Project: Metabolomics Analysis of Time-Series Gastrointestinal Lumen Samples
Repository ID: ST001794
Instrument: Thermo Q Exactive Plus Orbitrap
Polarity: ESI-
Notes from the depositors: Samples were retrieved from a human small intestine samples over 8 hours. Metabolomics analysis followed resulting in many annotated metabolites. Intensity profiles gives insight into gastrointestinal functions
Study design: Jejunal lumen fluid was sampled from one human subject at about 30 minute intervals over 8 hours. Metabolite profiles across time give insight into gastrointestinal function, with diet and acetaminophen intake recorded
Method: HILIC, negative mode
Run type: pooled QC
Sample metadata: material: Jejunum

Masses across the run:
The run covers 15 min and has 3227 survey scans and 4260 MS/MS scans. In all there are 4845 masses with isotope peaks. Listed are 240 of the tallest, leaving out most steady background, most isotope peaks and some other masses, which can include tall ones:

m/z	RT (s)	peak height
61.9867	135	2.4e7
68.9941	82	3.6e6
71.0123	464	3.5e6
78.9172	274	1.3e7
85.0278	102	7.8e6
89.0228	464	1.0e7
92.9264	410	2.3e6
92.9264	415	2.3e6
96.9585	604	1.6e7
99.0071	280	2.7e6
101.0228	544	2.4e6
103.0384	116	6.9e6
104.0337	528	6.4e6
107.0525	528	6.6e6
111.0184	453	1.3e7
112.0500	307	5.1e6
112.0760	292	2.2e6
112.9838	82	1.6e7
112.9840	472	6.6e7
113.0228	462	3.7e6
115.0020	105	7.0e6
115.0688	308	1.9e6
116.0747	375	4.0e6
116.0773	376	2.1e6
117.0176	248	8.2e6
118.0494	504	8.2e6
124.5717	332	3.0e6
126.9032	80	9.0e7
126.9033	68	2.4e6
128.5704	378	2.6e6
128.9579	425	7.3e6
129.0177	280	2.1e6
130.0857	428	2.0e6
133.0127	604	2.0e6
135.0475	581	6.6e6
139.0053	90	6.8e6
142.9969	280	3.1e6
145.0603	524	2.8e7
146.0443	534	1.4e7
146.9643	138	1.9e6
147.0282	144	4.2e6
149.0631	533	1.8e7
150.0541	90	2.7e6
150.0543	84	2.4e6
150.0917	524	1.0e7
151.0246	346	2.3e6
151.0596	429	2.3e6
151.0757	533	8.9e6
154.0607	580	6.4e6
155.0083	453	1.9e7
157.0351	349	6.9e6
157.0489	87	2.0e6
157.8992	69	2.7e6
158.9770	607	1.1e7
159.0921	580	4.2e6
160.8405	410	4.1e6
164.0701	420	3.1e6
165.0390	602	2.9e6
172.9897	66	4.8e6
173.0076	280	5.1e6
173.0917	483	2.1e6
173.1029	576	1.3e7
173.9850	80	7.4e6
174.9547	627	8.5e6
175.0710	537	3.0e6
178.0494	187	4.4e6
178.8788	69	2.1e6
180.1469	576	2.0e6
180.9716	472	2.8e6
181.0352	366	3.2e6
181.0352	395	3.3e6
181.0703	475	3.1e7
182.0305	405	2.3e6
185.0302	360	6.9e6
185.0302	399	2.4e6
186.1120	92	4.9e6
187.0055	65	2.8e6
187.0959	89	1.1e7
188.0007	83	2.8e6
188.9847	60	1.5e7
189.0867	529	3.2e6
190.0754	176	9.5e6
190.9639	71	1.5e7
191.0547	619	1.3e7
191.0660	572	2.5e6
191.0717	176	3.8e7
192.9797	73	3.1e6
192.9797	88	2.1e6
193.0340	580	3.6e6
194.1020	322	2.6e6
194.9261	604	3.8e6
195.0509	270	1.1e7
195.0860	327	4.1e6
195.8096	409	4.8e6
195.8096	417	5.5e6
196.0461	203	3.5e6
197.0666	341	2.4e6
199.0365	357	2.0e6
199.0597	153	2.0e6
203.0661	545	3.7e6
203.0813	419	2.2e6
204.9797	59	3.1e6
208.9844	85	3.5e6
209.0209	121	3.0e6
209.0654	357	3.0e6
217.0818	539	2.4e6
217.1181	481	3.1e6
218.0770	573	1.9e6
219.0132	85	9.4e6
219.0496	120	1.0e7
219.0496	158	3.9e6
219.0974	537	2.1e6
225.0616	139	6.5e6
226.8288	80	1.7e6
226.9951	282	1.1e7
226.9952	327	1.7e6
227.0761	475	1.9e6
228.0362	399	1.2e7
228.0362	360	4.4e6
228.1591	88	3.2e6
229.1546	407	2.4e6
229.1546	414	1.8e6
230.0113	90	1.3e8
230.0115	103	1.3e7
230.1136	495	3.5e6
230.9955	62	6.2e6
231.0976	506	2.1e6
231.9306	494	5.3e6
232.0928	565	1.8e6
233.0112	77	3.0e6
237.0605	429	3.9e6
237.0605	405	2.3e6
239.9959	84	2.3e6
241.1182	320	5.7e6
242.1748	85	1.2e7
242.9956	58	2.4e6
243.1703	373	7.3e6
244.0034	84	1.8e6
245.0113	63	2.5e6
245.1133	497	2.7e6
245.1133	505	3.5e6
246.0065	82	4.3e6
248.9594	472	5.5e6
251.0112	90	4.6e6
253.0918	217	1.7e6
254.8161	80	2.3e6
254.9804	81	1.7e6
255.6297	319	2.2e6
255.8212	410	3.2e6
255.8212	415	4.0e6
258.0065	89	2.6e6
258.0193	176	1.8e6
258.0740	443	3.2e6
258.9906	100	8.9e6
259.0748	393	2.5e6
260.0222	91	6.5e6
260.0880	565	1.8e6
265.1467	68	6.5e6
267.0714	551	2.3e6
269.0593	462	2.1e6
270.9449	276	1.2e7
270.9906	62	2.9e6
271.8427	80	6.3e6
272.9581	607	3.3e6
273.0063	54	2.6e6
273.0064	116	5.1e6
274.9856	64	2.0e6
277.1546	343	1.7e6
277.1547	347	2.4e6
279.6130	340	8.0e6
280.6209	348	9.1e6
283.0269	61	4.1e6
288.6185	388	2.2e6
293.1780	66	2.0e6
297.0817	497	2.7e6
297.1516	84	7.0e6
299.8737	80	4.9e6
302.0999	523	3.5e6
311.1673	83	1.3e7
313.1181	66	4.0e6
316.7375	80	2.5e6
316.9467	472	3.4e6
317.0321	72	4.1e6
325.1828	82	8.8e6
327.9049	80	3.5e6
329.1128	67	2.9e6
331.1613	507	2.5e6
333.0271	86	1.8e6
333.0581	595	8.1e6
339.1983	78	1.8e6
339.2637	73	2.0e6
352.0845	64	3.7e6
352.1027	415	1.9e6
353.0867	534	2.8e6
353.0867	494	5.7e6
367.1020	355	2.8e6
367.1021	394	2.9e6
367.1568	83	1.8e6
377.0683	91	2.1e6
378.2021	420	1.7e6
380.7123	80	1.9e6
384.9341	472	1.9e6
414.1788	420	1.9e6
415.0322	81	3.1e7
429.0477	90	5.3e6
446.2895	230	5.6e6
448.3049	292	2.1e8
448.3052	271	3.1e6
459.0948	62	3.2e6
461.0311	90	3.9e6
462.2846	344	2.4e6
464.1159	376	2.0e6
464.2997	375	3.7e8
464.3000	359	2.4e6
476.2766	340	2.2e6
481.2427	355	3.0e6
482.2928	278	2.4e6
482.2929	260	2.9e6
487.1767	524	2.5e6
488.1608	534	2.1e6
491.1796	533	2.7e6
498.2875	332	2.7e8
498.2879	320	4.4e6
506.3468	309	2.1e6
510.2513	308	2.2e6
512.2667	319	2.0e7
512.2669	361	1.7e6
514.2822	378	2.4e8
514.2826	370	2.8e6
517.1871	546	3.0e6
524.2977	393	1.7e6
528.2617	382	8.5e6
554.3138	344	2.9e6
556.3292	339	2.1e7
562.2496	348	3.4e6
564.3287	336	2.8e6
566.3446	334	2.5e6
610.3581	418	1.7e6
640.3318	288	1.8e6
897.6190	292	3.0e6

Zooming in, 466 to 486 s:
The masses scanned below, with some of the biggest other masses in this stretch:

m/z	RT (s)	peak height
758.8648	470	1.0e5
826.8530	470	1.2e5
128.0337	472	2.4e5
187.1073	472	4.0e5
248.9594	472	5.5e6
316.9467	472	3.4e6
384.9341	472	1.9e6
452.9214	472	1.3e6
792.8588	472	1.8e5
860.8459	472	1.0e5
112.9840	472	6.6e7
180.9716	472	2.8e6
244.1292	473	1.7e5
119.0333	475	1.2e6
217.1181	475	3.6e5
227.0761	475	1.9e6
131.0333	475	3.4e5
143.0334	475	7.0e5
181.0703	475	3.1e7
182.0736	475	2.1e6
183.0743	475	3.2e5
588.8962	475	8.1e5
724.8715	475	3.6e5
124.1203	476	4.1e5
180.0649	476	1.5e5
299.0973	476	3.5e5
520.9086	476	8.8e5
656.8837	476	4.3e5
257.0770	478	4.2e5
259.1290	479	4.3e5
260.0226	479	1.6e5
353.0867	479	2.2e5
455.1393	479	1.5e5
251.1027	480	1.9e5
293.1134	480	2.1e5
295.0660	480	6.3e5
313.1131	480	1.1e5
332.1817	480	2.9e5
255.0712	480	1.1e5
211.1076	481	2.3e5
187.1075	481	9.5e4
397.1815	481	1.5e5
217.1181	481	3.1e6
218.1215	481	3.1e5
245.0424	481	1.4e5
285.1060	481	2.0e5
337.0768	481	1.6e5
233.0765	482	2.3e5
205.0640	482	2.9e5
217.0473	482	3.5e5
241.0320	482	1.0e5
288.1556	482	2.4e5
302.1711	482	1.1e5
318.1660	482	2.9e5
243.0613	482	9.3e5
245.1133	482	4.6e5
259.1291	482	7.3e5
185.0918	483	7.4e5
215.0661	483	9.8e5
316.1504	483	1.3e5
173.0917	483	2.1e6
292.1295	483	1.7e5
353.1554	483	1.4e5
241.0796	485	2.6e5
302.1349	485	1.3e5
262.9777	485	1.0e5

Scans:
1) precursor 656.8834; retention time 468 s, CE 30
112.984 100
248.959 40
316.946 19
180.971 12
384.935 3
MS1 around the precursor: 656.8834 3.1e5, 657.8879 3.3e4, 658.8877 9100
Likely inorganic or metal-containing ion.

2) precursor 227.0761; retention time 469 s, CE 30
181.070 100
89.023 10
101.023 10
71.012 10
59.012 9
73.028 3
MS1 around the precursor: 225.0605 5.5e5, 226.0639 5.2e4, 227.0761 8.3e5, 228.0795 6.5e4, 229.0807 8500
The ion is C7H15O8-. Likely class: Organooxygen compounds.
Fragment ions: m/z 59.012 C2H3O2- loss of C5H12O6; m/z 71.012 C3H3O2-; m/z 89.023 C3H5O3- loss of C4H10O5; m/z 101.023 C4H5O3-; m/z 181.070 C6H13O6- loss of CH2O2

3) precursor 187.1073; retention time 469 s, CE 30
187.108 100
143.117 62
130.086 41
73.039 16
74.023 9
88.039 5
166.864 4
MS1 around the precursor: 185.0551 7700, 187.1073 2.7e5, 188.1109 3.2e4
[M-H]- of C8H16N2O3; a weak lead is Gly-Leu, CC(C)CC(NC(=O)CN)C(=O)O or something close to it.
Fragment ions: m/z 73.039 C2H5N2O- loss of C6H10O2; m/z 74.023 C2H4NO2- loss of C6H11NO; m/z 88.039 C3H6NO2- loss of C5H9NO; m/z 130.086 C6H12NO2- loss of C2H3NO; m/z 143.117 C7H15N2O- loss of CO2; m/z 187.108 precursor

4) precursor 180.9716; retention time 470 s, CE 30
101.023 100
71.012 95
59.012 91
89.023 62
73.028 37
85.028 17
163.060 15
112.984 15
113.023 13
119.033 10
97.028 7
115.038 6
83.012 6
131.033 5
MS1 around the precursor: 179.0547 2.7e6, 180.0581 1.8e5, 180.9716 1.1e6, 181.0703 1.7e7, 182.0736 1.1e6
Candidate ion formulas, none certain: C4H6O4PS-, score 0.22. The spectrum may be mixed.

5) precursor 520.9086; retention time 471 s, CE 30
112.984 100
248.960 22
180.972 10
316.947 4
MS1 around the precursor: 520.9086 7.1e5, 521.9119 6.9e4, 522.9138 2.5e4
Likely inorganic or metal-containing ion.

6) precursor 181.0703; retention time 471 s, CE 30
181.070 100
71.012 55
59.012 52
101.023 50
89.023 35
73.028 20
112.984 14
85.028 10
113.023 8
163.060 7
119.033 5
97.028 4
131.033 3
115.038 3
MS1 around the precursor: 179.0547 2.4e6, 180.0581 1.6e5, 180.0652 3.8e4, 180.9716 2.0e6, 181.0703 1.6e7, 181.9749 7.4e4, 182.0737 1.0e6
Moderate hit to Mannitol, OCC(O)C(O)C(O)C(O)CO; C6H14O6 as [M-H]-. The formula is firmer than the structure. (Organooxygen compounds).
Fragment ions: m/z 59.012 C2H3O2- loss of C4H10O4; m/z 71.012 C3H3O2-; m/z 73.028 C3H5O2- loss of C3H8O4; m/z 85.028 C4H5O2-; m/z 89.023 C3H5O3- loss of C3H8O3; m/z 97.028 C5H5O2-; m/z 101.023 C4H5O3-; m/z 113.023 C5H5O3-; m/z 115.038 C5H7O3-; m/z 119.033 C4H7O4- loss of C2H6O2; m/z 131.033 C5H7O4-; m/z 163.060 C6H11O5- loss of H2O; m/z 181.070 precursor

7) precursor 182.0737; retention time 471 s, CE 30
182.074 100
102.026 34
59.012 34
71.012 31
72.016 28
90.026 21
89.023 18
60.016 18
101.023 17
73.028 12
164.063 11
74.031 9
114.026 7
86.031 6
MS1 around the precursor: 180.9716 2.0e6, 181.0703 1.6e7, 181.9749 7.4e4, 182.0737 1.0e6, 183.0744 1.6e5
The ion is C6H13O6-. The selected precursor is its M+1 isotope peak.

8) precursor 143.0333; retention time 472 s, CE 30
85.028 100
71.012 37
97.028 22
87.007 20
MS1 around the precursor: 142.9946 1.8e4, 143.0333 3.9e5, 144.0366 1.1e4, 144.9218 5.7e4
The ion is C6H7O4-.
Fragment ions: m/z 71.012 C3H3O2- loss of C3H4O2; m/z 85.028 C4H5O2- loss of C2H2O2; m/z 87.007 C3H3O3- loss of C3H4O; m/z 97.028 C5H5O2- loss of CH2O2

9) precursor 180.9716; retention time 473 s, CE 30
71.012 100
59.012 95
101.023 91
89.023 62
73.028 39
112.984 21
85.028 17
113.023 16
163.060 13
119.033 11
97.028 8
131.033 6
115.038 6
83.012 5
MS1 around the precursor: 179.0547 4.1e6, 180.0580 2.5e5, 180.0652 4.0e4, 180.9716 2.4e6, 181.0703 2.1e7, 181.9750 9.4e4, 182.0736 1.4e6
Candidate ion formulas, none certain: C4H6O4PS-, score 0.24. The spectrum may be mixed.

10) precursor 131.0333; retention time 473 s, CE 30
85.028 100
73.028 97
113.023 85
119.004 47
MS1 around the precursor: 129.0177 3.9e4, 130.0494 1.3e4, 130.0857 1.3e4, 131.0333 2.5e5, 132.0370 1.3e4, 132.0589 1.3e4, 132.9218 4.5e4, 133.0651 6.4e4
The ion is C5H7O4-.
Fragment ions: m/z 73.028 C3H5O2- loss of C2H2O2; m/z 85.028 C4H5O2- loss of CH2O2; m/z 113.023 C5H5O3- loss of H2O

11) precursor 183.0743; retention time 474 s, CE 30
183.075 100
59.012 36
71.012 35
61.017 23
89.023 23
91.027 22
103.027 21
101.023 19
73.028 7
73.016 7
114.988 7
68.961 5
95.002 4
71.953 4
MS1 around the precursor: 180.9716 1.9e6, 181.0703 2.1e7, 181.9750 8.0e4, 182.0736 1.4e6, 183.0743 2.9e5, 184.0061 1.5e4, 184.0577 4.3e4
Small ions: 89.023 C3H5O3-, 73.028 C3H5O2-, 71.012 C3H3O2-, 59.012 C2H3O2-. Commonly read as 89.023 (lactate), though other structures fit.

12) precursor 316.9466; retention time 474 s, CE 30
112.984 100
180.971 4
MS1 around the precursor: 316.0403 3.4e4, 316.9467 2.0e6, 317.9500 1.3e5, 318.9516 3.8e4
Likely salt cluster ion: C5H5O10Na4-.

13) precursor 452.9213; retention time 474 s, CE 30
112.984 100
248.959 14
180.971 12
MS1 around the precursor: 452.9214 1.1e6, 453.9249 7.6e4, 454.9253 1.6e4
Likely inorganic or metal-containing ion.

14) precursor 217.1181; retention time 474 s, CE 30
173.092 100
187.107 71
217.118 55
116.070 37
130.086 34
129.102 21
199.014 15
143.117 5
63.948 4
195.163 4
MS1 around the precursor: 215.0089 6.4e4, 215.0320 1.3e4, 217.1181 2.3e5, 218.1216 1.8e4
Likely formula C9H18N2O4 ([M-H]-, ion C9H17N2O4-). Likely class: Carboxylic acids and derivatives.
Fragment ions: m/z 116.070 C5H10NO2- loss of C4H7NO2; m/z 129.102 C6H13N2O- loss of C3H4O3; m/z 130.086 C6H12NO2- loss of C3H5NO2; m/z 143.117 C7H15N2O- loss of C2H2O3; m/z 173.092 C7H13N2O3- loss of C2H4O; m/z 187.107 C8H15N2O3- loss of CH2O; m/z 217.118 precursor
Structure candidates for C9H18N2O4 [M-H]-, most likely first: Serylleucine, CC(C)CC(NC(=O)C(N)CO)C(=O)O 0.23; Ser-Ile, CCC(C)C(NC(=O)C(N)CO)C(=O)O 0.06; none of these 0.71

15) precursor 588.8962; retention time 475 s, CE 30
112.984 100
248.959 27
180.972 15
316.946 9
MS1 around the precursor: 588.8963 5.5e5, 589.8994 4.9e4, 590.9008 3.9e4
Likely inorganic or metal-containing ion.

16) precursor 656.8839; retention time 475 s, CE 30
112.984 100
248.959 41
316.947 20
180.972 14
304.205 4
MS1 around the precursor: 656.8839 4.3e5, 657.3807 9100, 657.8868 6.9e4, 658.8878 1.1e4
Likely inorganic or metal-containing ion.

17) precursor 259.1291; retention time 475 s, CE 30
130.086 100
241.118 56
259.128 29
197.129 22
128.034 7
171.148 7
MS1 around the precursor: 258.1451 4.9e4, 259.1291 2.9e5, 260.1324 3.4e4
Likely formula C11H20N2O5 ([M-H]-, ion C11H19N2O5-). Likely class: Carboxylic acids and derivatives.
Fragment ions: m/z 128.034 C5H6NO3- loss of C6H13NO2; m/z 130.086 C6H12NO2- loss of C5H7NO3; m/z 171.148 C9H19N2O- loss of C2O4; m/z 197.129 C10H17N2O2- loss of CH2O3; m/z 241.118 C11H17N2O4- loss of H2O; m/z 259.128 precursor
Structure candidates for C11H20N2O5 [M-H]-, most likely first: Glu-Leu, CC(C)CC(NC(=O)C(N)CCC(=O)O)C(=O)O 0.22; glutamylisoleucine, CCC(C)C(NC(=O)C(N)CCC(=O)O)C(=O)O 0.11; none of these 0.67

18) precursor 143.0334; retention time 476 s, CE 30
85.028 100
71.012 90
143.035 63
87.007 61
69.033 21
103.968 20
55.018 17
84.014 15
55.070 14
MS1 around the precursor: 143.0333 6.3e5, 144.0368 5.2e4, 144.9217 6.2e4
The ion is C6H7O4-.
Fragment ions: m/z 55.018 C3H3O- loss of C3H4O3; m/z 69.033 C4H5O- loss of C2H2O3; m/z 71.012 C3H3O2- loss of C3H4O2; m/z 85.028 C4H5O2- loss of C2H2O2; m/z 87.007 C3H3O3- loss of C3H4O; m/z 143.035 precursor

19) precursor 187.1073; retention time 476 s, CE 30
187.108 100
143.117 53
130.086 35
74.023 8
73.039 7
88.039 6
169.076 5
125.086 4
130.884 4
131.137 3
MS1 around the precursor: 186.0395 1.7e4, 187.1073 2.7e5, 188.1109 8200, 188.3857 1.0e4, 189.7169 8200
[M-H]- of C8H16N2O3; a weak lead is Gly-Leu, CC(C)CC(NC(=O)CN)C(=O)O or something close to it. Likely class: Carboxylic acids and derivatives.
Fragment ions: m/z 73.039 C2H5N2O- loss of C6H10O2; m/z 74.023 C2H4NO2- loss of C6H11NO; m/z 88.039 C3H6NO2- loss of C5H9NO; m/z 130.086 C6H12NO2- loss of C2H3NO; m/z 143.117 C7H15N2O- loss of CO2; m/z 187.108 precursor

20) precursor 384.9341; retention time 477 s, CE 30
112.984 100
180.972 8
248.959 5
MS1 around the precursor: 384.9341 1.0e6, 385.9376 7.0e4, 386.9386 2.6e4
Likely salt cluster ion: C6O6F9Na2-.

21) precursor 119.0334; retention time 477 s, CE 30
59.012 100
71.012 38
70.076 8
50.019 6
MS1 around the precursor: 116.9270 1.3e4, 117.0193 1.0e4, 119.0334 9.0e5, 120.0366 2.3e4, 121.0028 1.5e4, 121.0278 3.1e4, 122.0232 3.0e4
Ion formula probably C4H7O4-.
Fragment ions: m/z 59.012 C2H3O2- loss of C2H4O2; m/z 71.012 C3H3O2- loss of CH4O2

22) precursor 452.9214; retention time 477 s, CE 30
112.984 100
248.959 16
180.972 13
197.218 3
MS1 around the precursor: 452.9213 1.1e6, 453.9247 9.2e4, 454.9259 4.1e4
Likely inorganic or metal-containing ion.

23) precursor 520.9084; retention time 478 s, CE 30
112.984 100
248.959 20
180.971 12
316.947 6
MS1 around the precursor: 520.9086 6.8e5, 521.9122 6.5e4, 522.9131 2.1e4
Likely inorganic or metal-containing ion.

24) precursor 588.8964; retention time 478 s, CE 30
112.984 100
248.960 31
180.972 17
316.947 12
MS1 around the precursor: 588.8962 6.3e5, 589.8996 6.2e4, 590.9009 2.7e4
Likely inorganic or metal-containing ion.

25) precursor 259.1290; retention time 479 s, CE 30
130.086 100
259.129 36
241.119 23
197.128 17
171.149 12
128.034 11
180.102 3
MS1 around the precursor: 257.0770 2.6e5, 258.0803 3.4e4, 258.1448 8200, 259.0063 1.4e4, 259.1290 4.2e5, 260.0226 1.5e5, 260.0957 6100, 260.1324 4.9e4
Likely formula C11H20N2O5 ([M-H]-, ion C11H19N2O5-). Likely class: Carboxylic acids and derivatives.
Fragment ions: m/z 128.034 C5H6NO3- loss of C6H13NO2; m/z 130.086 C6H12NO2- loss of C5H7NO3; m/z 171.149 C9H19N2O- loss of C2O4; m/z 197.128 C10H17N2O2- loss of CH2O3; m/z 241.119 C11H17N2O4- loss of H2O; m/z 259.129 precursor
Structure candidates for C11H20N2O5 [M-H]-, most likely first: Glu-Leu, CC(C)CC(NC(=O)C(N)CCC(=O)O)C(=O)O 0.22; glutamylisoleucine, CCC(C)C(NC(=O)C(N)CCC(=O)O)C(=O)O 0.11; none of these 0.67

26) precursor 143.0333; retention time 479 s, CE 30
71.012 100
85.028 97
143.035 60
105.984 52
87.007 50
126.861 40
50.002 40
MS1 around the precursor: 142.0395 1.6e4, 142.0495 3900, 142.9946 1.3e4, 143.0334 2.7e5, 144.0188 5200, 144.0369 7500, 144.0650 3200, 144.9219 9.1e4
The ion is C6H7O4-.
Fragment ions: m/z 71.012 C3H3O2- loss of C3H4O2; m/z 85.028 C4H5O2- loss of C2H2O2; m/z 87.007 C3H3O3- loss of C3H4O; m/z 143.035 precursor

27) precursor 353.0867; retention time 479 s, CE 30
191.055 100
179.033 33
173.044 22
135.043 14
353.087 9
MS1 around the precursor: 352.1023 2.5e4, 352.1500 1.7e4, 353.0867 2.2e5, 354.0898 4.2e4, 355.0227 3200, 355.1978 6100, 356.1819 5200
Putatively Chlorogenic Acid (C16H18O9, [M-H]-): O=C(C=Cc1ccc(O)c(O)c1)OC1CC(O)(C(=O)O)CC(O)C1O. Compound class: Organic oxygen compounds / Organooxygen compounds.
Fragment ions: m/z 135.043 C8H7O2-; m/z 173.044 C7H9O5- loss of C9H8O4; m/z 179.033 C9H7O4- caffeate; m/z 191.055 C7H11O6- quinate; m/z 353.087 precursor

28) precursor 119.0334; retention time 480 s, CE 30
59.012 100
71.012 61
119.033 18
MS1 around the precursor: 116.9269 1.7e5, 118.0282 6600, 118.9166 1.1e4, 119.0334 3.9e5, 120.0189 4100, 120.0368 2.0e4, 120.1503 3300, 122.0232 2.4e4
The ion is C4H7O4-.
Fragment ions: m/z 59.012 C2H3O2- loss of C2H4O2; m/z 71.012 C3H3O2- loss of CH4O2; m/z 119.033 precursor

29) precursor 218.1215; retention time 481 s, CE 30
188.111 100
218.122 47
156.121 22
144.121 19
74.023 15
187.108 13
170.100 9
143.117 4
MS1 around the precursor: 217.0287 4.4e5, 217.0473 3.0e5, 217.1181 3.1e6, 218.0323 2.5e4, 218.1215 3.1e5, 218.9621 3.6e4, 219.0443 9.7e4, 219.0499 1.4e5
The ion is C9H17N2O4-. The selected precursor is its M+1 isotope peak.

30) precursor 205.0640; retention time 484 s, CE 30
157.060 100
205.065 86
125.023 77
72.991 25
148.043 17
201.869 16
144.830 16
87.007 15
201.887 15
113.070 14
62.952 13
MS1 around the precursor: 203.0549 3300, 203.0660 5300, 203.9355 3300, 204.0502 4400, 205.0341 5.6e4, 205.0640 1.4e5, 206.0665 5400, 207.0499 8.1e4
[M-H]- of C7H14N2O3S; probably Glycylmethionine, CSCCC(NC(=O)CN)C(=O)O or a near isomer. Likely class: Carboxylic acids and derivatives.
Fragment ions: m/z 72.991 C2HO3- loss of C5H12N2S; m/z 87.007 C3H3O3- loss of C4H10N2S; m/z 113.070 C5H9N2O- loss of C2H4O2S; m/z 125.023 C6H5O3-; m/z 148.043 C5H10NO2S- loss of C2H3NO; m/z 157.060 C6H9N2O3- loss of CH4S; m/z 205.065 precursor

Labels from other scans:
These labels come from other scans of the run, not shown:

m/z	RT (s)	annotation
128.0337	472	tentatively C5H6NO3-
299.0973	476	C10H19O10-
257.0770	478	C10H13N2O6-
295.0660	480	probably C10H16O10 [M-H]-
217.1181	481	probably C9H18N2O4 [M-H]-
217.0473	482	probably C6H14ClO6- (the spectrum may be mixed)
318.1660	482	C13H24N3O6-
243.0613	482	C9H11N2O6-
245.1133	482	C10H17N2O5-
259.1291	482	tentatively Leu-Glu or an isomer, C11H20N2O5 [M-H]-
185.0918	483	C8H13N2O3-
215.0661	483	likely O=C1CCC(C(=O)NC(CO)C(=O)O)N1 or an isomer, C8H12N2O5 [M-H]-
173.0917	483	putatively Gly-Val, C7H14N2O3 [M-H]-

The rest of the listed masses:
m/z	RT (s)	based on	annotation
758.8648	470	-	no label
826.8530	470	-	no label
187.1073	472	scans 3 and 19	tentatively Gly-Leu or an isomer, C8H16N2O3 [M-H]-
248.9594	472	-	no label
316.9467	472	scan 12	probably a salt cluster ion
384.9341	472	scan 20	probably a salt cluster ion
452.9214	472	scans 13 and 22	probably an inorganic or metal-containing ion
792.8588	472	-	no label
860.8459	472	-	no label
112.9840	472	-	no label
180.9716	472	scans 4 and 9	no label
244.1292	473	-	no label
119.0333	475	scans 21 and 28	tentatively C4H7O4-
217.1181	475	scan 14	probably C9H18N2O4 [M-H]-
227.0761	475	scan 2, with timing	probably [M+HCOO]- of the molecule that gives 181.0703 (tentatively Mannitol or an isomer)
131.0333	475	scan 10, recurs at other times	C5H7O4- (perhaps background, or a peak's tail)
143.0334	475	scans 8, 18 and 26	C6H7O4-
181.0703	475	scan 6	tentatively Mannitol or an isomer, C6H14O6 [M-H]-
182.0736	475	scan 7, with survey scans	probably an isotope peak of 181.0703
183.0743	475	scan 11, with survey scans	probably an isotope peak of 181.0703
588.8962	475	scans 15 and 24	probably an inorganic or metal-containing ion
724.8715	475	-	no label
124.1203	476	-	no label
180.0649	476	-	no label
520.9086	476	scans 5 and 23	probably an inorganic or metal-containing ion
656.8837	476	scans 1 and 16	probably an inorganic or metal-containing ion
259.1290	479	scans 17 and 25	probably C11H20N2O5 [M-H]-
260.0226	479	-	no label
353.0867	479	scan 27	putatively Chlorogenic Acid, C16H18O9 [M-H]-
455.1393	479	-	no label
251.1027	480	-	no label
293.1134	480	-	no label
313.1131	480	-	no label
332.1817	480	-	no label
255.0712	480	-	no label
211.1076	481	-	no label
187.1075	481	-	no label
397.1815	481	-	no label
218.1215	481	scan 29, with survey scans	probably an isotope peak of 217.1181
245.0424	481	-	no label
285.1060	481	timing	probably [M-H+HCOONa]- of the molecule that gives 217.1181 (C9H18N2O4)
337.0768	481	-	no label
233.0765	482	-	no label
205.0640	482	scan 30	likely Glycylmethionine or an isomer, C7H14N2O3S [M-H]-
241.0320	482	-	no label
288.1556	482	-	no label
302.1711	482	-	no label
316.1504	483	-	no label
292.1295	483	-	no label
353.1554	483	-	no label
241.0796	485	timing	probably [M-H+HCOONa]- of the molecule that gives 173.0917 (putatively Gly-Val)
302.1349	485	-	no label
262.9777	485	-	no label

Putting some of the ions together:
- At 475 s, 2 masses probably come from one molecule, tentatively Mannitol or an isomer (C6H14O6): 181.0703 [M-H]- and 227.0761 [M+HCOO]-.
- At 481 s, 2 masses probably come from one molecule, C9H18N2O4: 217.1181 [M-H]- and 285.1060 [M-H+HCOONa]-.
- At 483 s, 2 masses probably come from one molecule, putatively Gly-Val (C7H14N2O3): 173.0917 [M-H]- and 241.0796 [M-H+HCOONa]-.